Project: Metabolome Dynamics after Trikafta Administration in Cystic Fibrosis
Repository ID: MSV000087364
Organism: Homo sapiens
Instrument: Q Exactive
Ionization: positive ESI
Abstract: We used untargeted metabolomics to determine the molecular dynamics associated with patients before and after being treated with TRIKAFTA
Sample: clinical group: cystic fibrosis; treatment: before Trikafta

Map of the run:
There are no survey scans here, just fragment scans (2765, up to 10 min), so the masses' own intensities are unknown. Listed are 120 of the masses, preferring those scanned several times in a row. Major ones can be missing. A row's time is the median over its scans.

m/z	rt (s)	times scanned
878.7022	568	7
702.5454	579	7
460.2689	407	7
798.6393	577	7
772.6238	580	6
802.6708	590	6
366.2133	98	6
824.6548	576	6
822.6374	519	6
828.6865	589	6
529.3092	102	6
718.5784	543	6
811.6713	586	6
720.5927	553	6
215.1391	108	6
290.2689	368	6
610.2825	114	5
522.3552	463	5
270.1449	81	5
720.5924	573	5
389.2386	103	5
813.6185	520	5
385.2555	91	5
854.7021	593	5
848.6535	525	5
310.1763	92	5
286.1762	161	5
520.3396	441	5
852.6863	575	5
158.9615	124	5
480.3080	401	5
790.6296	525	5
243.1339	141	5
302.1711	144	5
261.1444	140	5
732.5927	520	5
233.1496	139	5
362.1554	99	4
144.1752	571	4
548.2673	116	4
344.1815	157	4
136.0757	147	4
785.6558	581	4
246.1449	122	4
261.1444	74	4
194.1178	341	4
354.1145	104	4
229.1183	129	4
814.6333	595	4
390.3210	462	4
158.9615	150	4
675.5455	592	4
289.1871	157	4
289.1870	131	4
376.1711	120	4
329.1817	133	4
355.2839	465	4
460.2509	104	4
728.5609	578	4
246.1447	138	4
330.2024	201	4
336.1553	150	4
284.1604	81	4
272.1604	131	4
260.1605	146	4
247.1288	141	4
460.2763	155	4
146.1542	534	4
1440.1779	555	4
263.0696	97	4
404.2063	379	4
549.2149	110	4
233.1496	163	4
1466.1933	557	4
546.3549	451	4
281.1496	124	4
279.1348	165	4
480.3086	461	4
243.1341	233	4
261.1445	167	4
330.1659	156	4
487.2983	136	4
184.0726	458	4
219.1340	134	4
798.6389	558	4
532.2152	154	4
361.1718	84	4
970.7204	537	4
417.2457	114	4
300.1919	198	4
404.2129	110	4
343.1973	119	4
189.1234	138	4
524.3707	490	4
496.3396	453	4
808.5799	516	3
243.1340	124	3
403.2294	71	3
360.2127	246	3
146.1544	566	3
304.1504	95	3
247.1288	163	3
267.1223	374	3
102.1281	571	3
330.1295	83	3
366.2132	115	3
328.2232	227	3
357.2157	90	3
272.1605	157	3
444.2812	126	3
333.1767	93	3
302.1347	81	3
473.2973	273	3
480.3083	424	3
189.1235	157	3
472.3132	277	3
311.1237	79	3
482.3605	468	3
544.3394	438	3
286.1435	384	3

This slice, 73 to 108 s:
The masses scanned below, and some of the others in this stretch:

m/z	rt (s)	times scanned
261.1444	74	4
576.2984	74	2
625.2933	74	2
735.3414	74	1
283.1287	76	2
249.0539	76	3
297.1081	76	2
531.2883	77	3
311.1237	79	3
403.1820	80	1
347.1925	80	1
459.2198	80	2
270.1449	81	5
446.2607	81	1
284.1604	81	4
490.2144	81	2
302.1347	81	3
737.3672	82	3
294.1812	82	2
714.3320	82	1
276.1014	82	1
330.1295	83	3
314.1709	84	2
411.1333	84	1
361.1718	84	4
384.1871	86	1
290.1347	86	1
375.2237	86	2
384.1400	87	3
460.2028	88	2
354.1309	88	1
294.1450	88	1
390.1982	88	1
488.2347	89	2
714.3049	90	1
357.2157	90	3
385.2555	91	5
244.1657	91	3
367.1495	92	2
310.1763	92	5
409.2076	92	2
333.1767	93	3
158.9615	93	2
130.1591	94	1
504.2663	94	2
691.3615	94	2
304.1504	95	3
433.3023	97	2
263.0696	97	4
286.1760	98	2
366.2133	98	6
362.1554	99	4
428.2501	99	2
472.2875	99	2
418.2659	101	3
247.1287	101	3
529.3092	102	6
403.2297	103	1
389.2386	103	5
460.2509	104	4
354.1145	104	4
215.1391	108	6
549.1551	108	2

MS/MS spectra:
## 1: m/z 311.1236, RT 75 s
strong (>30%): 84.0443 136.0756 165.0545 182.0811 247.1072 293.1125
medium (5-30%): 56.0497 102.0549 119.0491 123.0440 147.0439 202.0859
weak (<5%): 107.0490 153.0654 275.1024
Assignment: Putatively alpha-Glutamyl-Tyrosine (C14H18N2O6, [M+H]+): NC(CCC(=O)O)C(O)=NC(Cc1ccc(O)cc1)C(=O)O

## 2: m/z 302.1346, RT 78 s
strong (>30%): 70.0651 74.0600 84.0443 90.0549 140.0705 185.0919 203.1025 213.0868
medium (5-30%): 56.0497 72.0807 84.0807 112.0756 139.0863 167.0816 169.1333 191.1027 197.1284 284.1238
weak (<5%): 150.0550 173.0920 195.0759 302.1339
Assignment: The ion is C12H20N3O6+. Confidence 1.00.

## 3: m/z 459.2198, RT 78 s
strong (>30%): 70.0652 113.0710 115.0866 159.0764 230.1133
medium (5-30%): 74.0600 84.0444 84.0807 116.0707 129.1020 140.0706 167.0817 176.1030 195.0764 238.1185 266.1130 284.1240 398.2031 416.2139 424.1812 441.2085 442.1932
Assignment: The ion is C18H31N6O8+. Confidence 0.95. Class: Polypeptides.

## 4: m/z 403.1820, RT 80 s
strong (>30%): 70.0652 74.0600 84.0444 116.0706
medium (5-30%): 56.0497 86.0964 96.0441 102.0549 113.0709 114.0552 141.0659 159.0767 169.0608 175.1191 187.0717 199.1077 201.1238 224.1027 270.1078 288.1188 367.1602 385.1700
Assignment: Likely formula C16H26N4O8 ([M+H]+, ion C16H27N4O8+). Confidence 1.00.
Ranked candidates for C16H26N4O8 [M+H]+: CC(O)C(NC(=O)CNC(=O)C(N)CCC(=O)O)C(=O)N1CCCC1C(=O)O (in silico) (0.18) | none of these (0.82)

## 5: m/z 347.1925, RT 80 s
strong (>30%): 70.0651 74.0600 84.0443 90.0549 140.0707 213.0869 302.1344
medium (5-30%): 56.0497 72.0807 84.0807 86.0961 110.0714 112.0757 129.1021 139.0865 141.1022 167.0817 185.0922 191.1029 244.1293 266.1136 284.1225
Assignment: The ion is C14H27N4O6+. Confidence 0.94.

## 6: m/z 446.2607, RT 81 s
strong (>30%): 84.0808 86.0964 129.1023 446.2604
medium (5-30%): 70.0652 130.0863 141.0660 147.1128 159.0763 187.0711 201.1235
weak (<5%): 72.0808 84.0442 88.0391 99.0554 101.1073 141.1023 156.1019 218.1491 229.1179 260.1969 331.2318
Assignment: Likely formula C19H35N5O7 ([M+H]+, ion C19H36N5O7+). Confidence 0.86.

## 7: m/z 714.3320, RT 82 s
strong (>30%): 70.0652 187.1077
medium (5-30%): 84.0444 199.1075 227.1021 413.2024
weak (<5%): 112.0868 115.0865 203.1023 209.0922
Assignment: Fragments with one fitting formula: 84.0444 C4H6NO+, 70.0652 C4H8N+. Possible markers: 70.0652 (proline immonium). No confident formula. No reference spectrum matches.

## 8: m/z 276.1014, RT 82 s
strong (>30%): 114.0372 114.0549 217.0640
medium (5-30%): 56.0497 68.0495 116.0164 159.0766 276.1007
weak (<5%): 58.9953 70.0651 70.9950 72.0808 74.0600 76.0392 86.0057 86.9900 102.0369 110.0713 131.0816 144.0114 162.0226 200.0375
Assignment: The ion is C10H18N3O4S+. Confidence 0.98. Class: Carboxylic acids and derivatives.

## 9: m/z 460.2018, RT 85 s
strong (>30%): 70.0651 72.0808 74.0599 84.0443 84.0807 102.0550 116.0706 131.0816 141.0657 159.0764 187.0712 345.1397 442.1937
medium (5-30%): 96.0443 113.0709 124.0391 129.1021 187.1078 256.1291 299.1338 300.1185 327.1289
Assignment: Likely formula C18H29N5O9 ([M+H]+, ion C18H30N5O9+). Confidence 0.99. Class: Polypeptides.
Ranked candidates for C18H29N5O9 [M+H]+: CC(O)C(NC(=O)CNC(=O)C(CCC(=O)O)NC(=O)CN)C(=O)N1CCCC1C(=O)O (in silico) (0.12) | none of these (0.88)

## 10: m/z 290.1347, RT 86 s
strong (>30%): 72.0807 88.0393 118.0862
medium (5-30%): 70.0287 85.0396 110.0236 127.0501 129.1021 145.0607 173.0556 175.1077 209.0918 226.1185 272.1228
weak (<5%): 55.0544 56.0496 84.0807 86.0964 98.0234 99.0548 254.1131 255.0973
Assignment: Likely formula C11H19N3O6 ([M+H]+, ion C11H20N3O6+). Confidence 1.00. Class: Polypeptides.
Ranked candidates for C11H19N3O6 [M+H]+: Asp-Gly-Val, CC(C)C(NC(=O)CNC(=O)C(N)CC(=O)O)C(=O)O (0.43) | none of these (0.57)

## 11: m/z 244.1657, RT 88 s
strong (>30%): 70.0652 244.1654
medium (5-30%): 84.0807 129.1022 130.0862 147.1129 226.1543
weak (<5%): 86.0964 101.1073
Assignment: The ion is C11H22N3O3+. Possibly formed in the source. Confidence 1.00.

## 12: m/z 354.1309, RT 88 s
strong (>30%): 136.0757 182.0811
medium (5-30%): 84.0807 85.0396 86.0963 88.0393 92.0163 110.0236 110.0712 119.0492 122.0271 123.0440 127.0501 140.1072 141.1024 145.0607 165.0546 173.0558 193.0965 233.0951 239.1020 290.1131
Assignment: [M+H]+ of C15H19N3O7; a weak lead is Asp-Gly-Tyr, NC(CC(=O)O)C(=O)NCC(=O)NC(Cc1ccc(O)cc1)C(=O)O or something close to it. Confidence 0.56.

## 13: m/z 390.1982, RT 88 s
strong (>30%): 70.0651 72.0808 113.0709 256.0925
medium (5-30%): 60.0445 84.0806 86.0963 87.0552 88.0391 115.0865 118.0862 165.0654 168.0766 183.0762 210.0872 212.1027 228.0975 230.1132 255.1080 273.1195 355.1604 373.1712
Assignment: Likely formula C15H27N5O7 ([M+H]+, ion C15H28N5O7+). Confidence 0.99. Class: Carboxylic acids and derivatives.
Ranked candidates for C15H27N5O7 [M+H]+: CC(C)C(NC(=O)C(CCCNC(N)=O)NC(=O)C(N)CC(=O)O)C(=O)O (in silico) (0.12) | none of these (0.88)

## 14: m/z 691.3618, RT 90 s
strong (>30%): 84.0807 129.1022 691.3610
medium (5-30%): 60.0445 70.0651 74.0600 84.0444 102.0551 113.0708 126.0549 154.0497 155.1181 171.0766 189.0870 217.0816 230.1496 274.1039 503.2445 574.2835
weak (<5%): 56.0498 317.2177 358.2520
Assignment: Likely formula C28H50N8O12 ([M+H]+, ion C28H51N8O12+). Confidence 0.91. Class: Carboxylic acids and derivatives.

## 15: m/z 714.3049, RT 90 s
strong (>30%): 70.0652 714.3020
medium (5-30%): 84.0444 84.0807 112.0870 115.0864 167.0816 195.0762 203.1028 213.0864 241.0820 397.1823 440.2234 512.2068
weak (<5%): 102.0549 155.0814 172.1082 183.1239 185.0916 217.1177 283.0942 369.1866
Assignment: Fragments with one fitting formula: 115.0864 C5H11N2O+, 112.0870 C5H10N3+, 84.0807 C5H10N+, 84.0444 C4H6NO+, 70.0652 C4H8N+. Possible markers: 84.0444 (glutamate or glutamine fragment), 70.0652 (proline immonium). Ranked ion formulas (unconfirmed): C27H48N5O17+ 0.24. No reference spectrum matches.

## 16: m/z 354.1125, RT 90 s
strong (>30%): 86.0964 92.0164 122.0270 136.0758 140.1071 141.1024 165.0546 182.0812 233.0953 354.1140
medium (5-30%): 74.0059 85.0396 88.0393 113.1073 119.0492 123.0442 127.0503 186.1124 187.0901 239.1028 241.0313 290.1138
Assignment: Fragments with one fitting formula: 141.1024 C7H13N2O+, 140.1071 C8H14NO+, 136.0758 C8H10NO+, 86.0964 C5H12N+, 85.0396 C3H5N2O+. Possible markers: 136.0758 (tyrosine immonium), 86.0964 (leucine or isoleucine immonium). Ranked ion formulas (unconfirmed): C15H20N3O5S+ 0.21. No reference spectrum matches.

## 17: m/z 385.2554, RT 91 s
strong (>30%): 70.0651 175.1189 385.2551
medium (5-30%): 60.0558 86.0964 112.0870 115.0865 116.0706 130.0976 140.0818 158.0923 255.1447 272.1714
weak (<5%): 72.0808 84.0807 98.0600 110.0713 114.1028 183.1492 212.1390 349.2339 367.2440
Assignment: Likely formula C17H32N6O4 ([M+H]+, ion C17H33N6O4+). Confidence 1.00. Class: Polypeptides.
Ranked candidates for C17H32N6O4 [M+H]+: leucylprolylarginine, CC(C)CC(N)C(=O)N1CCCC1C(=O)NC(CCCN=C(N)N)C(=O)O (0.18) | Ile-Pro-Arg, CCC(C)C(N)C(=O)N1CCCC1C(=O)NC(CCCN=C(N)N)C(=O)O (0.12) | none of these (0.70)

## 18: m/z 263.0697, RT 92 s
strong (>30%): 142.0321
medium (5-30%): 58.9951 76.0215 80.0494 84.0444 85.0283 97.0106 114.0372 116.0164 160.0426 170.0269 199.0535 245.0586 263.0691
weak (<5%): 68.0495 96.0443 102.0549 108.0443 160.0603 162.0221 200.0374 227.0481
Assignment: The ion is C9H15N2O5S+. Confidence 0.99. Class: Carboxylic acids and derivatives.
Ranked candidates for C9H16N2O6S [M+H-H2O]+: O=C(O)CCC(O)NC(CS)C(=O)NCC(=O)O (in silico) (0.16) | none of these (0.84)

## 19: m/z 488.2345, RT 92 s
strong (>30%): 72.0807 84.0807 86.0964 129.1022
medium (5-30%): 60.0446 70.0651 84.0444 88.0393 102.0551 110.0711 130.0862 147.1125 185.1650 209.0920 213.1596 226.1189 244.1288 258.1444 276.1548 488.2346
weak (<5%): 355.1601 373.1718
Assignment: [M+H]+ of C20H33N5O9; probably Ac-SDKP, CC(=O)NC(CO)C(=O)NC(CC(=O)O)C(=O)NC(CCCCN)C(=O)N1CCCC1C(=O)O or a near isomer. Confidence 0.70. Class: Polypeptides.

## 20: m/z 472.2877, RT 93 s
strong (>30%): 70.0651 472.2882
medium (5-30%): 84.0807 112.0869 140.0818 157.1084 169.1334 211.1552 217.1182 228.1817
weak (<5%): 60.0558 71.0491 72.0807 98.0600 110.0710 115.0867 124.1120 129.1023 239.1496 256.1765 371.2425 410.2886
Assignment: The ion is C20H38N7O6+. Confidence 1.00. Class: Carboxylic acids and derivatives.

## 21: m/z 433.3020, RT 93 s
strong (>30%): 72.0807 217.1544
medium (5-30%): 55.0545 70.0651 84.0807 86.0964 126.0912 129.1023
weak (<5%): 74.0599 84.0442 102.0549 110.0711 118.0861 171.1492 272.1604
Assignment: The ion is C20H41N4O6+. Confidence 0.99. Class: Carboxylic acids and derivatives.

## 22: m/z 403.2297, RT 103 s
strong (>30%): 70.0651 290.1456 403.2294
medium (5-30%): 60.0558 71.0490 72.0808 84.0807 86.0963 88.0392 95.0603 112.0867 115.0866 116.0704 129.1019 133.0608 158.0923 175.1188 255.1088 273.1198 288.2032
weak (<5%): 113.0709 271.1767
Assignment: [M+H]+ of C16H30N6O6; a weak lead is leucylaspartylarginine, CC(C)CC(N)C(=O)NC(CC(=O)O)C(=O)NC(CCCN=C(N)N)C(=O)O or something close to it. Confidence 0.52. Class: Polypeptides.

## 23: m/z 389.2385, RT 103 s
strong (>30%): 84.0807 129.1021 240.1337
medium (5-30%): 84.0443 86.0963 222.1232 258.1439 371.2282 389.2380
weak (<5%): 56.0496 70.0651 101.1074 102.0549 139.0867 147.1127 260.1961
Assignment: Losses from the precursor: H2O to 371.2282. [M+H]+ of C17H32N4O6; a weak lead is Glu-Lys-Leu, CC(C)CC(NC(=O)C(CCCCN)NC(=O)C(N)CCC(=O)O)C(=O)O or something close to it. Confidence 0.51. Class: Polypeptides.
Ranked candidates for C17H32N4O6 [M+H]+: Glu-Lys-Leu, CC(C)CC(NC(=O)C(CCCCN)NC(=O)C(N)CCC(=O)O)C(=O)O (0.16) | Glu-Lys-Ile, CCC(C)C(NC(=O)C(CCCCN)NC(=O)C(N)CCC(=O)O)C(=O)O (0.05) | none of these (0.79)

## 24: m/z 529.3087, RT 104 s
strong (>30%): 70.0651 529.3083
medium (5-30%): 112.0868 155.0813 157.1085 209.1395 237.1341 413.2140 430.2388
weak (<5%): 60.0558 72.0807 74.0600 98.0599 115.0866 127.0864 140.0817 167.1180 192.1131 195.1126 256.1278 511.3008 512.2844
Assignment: Likely formula C22H40N8O7 ([M+H]+, ion C22H41N8O7+). Confidence 0.98. Class: Polypeptides.
Ranked candidates for C22H40N8O7 [M+H]+: CC(C)C(NC(=O)C(NC(=O)CNC(=O)C1CCCN1C(=O)C(N)CCCNC(=N)N)C(C)O)C(=O)O (in silico) (0.11) | none of these (0.89)

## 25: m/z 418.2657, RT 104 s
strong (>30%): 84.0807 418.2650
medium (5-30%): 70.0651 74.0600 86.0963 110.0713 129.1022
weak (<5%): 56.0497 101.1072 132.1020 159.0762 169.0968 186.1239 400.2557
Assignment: Likely formula C18H35N5O6 ([M+H]+, ion C18H36N5O6+). Confidence 0.98. Class: Polypeptides.
Ranked candidates for C18H35N5O6 [M+H]+: CC(C)CC(NC(=O)C(NC(=O)CNC(=O)C(N)CCCCN)C(C)O)C(=O)O (in silico) (0.07) | CCC(C)C(NC(=O)C(NC(=O)CNC(=O)C(N)CCCCN)C(C)O)C(=O)O (in silico) (0.03) | none of these (0.90)

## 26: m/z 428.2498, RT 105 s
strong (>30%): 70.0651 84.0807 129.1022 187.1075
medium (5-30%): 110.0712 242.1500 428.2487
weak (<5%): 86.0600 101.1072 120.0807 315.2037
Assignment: Best ion formula, uncertain: C19H34N5O6+. Another ion of the same compound would help confirm this. Confidence 0.57.

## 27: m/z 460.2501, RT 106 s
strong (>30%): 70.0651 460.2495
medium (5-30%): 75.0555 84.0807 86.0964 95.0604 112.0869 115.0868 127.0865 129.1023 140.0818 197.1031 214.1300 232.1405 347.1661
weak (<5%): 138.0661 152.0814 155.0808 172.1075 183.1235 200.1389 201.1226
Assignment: Likely formula C18H33N7O7 ([M+H]+, ion C18H34N7O7+). Confidence 0.92.

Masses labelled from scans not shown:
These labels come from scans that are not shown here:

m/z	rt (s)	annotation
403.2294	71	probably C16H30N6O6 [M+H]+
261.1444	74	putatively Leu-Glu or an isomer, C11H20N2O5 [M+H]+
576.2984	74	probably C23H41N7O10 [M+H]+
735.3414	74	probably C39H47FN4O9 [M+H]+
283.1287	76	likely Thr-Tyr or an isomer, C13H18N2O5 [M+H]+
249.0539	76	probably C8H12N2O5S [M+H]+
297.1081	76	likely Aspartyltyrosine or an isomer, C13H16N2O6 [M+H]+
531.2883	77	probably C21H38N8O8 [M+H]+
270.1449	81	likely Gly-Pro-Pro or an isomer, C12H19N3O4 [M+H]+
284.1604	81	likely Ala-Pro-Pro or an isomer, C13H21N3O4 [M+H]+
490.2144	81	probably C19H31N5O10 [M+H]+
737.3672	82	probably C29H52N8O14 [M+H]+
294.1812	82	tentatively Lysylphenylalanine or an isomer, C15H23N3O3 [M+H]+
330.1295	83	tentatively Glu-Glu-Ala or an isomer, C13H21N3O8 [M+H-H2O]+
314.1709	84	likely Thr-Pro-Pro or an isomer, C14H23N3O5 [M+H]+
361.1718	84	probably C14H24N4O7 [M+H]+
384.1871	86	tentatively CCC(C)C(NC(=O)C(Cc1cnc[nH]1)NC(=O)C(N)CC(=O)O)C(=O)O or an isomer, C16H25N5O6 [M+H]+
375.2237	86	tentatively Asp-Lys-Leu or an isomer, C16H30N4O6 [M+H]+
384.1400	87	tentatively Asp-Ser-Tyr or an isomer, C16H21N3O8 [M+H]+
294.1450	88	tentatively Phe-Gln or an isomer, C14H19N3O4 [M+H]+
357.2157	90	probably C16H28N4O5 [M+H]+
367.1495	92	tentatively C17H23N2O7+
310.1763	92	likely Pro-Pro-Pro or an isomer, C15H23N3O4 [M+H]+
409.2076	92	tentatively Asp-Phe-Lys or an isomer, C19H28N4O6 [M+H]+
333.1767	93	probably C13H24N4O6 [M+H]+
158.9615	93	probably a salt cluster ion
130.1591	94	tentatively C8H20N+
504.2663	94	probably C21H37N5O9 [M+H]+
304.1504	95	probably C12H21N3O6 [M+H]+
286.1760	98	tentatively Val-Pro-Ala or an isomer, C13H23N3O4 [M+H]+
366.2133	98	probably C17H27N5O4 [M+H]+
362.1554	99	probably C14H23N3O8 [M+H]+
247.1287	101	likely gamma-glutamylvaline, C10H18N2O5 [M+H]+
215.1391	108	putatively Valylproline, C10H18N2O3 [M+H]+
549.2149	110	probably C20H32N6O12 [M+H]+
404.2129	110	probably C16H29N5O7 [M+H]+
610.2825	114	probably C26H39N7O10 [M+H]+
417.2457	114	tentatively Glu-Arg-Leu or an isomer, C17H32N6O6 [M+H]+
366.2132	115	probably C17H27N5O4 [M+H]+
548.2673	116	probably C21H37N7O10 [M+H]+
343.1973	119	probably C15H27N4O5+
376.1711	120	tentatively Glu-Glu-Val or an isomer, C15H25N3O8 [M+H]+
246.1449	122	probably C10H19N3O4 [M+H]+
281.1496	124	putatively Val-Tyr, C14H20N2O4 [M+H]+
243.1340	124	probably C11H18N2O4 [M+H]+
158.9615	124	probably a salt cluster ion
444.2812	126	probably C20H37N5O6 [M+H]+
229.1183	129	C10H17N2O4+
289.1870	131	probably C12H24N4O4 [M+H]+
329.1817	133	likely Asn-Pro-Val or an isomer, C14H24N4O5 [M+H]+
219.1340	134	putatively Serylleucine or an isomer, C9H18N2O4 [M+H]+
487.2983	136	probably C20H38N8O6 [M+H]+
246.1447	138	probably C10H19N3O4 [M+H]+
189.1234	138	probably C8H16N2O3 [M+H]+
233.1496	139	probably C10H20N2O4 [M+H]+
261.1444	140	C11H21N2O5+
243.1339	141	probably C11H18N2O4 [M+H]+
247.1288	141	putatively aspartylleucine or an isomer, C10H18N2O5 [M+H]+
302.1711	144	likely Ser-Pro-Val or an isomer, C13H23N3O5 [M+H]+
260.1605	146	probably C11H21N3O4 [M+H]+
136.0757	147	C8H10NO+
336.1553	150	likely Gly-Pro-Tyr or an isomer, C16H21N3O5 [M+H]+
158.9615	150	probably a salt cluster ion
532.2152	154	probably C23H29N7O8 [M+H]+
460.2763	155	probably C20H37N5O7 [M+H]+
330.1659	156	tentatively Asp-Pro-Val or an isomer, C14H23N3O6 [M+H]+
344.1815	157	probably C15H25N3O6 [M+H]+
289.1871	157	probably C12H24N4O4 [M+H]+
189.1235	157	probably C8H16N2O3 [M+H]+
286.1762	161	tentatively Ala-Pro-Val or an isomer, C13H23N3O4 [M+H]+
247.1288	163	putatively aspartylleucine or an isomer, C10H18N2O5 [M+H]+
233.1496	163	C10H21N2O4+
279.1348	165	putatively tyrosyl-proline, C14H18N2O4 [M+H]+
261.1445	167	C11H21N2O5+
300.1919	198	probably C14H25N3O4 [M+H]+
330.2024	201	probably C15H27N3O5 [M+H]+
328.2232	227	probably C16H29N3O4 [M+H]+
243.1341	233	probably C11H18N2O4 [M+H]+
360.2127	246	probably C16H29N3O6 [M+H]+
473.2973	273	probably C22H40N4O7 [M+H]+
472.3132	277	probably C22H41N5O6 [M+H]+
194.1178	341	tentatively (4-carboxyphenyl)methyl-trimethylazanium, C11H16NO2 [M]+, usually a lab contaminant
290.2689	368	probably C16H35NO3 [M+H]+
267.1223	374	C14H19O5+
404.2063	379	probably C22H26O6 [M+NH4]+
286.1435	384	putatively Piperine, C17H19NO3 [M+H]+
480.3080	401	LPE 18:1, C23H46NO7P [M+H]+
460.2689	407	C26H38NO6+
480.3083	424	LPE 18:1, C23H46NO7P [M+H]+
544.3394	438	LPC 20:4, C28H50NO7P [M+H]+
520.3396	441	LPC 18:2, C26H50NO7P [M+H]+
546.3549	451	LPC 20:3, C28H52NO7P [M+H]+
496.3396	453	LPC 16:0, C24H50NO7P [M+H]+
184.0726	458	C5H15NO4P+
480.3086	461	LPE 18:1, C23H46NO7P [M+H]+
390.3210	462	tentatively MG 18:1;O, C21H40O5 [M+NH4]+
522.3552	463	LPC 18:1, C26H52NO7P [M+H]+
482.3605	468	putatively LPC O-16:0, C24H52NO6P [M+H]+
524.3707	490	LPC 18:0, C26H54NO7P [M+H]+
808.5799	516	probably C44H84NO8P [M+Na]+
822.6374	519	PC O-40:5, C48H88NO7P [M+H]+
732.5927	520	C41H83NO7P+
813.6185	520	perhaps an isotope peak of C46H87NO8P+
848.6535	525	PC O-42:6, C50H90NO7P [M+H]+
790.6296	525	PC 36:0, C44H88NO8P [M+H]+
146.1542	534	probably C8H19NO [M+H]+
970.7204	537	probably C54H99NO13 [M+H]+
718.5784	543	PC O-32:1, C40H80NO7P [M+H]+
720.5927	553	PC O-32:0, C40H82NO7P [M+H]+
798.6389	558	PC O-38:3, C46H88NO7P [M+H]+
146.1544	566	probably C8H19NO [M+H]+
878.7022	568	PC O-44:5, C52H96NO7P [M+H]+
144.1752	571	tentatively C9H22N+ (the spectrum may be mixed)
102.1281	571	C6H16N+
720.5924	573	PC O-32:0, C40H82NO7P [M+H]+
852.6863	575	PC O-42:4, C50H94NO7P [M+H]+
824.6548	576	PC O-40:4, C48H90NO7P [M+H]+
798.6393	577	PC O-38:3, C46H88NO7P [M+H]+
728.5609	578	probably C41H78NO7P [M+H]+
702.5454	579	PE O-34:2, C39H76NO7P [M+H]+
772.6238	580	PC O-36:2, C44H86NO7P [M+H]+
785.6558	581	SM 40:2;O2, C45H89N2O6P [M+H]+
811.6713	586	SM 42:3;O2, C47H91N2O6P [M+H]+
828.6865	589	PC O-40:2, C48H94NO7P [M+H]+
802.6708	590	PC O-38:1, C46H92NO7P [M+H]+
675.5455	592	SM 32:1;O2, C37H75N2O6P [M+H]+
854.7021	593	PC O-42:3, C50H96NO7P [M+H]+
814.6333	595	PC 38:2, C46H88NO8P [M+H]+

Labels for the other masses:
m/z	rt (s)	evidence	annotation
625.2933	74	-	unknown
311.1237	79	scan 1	putatively alpha-Glutamyl-Tyrosine, C14H18N2O6 [M+H]+
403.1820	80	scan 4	probably C16H26N4O8 [M+H]+
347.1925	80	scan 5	C14H27N4O6+
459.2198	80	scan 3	C18H31N6O8+
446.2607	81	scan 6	probably C19H35N5O7 [M+H]+
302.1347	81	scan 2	C12H20N3O6+
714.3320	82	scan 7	unknown
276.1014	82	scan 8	C10H18N3O4S+
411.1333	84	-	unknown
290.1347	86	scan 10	probably C11H19N3O6 [M+H]+
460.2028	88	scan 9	probably C18H29N5O9 [M+H]+
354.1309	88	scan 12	tentatively Asp-Gly-Tyr or an isomer, C15H19N3O7 [M+H]+
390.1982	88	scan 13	probably C15H27N5O7 [M+H]+
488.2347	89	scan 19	likely Ac-SDKP or an isomer, C20H33N5O9 [M+H]+
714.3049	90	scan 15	unknown
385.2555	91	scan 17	probably C17H32N6O4 [M+H]+
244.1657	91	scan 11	C11H22N3O3+
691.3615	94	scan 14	probably C28H50N8O12 [M+H]+
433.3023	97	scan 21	C20H41N4O6+
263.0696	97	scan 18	C9H15N2O5S+
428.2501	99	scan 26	tentatively C19H34N5O6+
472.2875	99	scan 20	C20H38N7O6+
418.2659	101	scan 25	probably C18H35N5O6 [M+H]+
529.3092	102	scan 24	probably C22H40N8O7 [M+H]+
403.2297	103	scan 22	tentatively leucylaspartylarginine or an isomer, C16H30N6O6 [M+H]+
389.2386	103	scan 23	tentatively Glu-Lys-Leu or an isomer, C17H32N4O6 [M+H]+
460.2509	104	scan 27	probably C18H33N7O7 [M+H]+
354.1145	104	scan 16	unknown
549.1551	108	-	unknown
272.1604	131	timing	probably [M+H-NH3]+ of the molecule that gives 289.1870 (C12H24N4O4)
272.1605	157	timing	probably [M+H-NH3]+ of the molecule that gives 289.1871 (C12H24N4O4)
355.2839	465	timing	probably [M+H-H2O]+ of the molecule that gives 390.3210 (tentatively MG 18:1;O)
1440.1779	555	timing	probably [2M+H]+ of the molecule that gives 720.5927 (PC O-32:0)
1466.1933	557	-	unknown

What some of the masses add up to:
- At 131 s, 2 masses probably come from one molecule, C12H24N4O4: 289.1870 [M+H]+ and 272.1604 [M+H-NH3]+.
- At 157 s, 2 masses probably come from one molecule, C12H24N4O4: 289.1871 [M+H]+ and 272.1605 [M+H-NH3]+.
- At 462 s, 2 masses probably come from one molecule, tentatively MG 18:1;O (C21H40O5): 390.3210 [M+NH4]+ and 355.2839 [M+H-H2O]+.
- At 553 s, 2 masses probably come from one molecule, PC O-32:0 (C40H82NO7P): 720.5927 [M+H]+ and 1440.1779 [2M+H]+.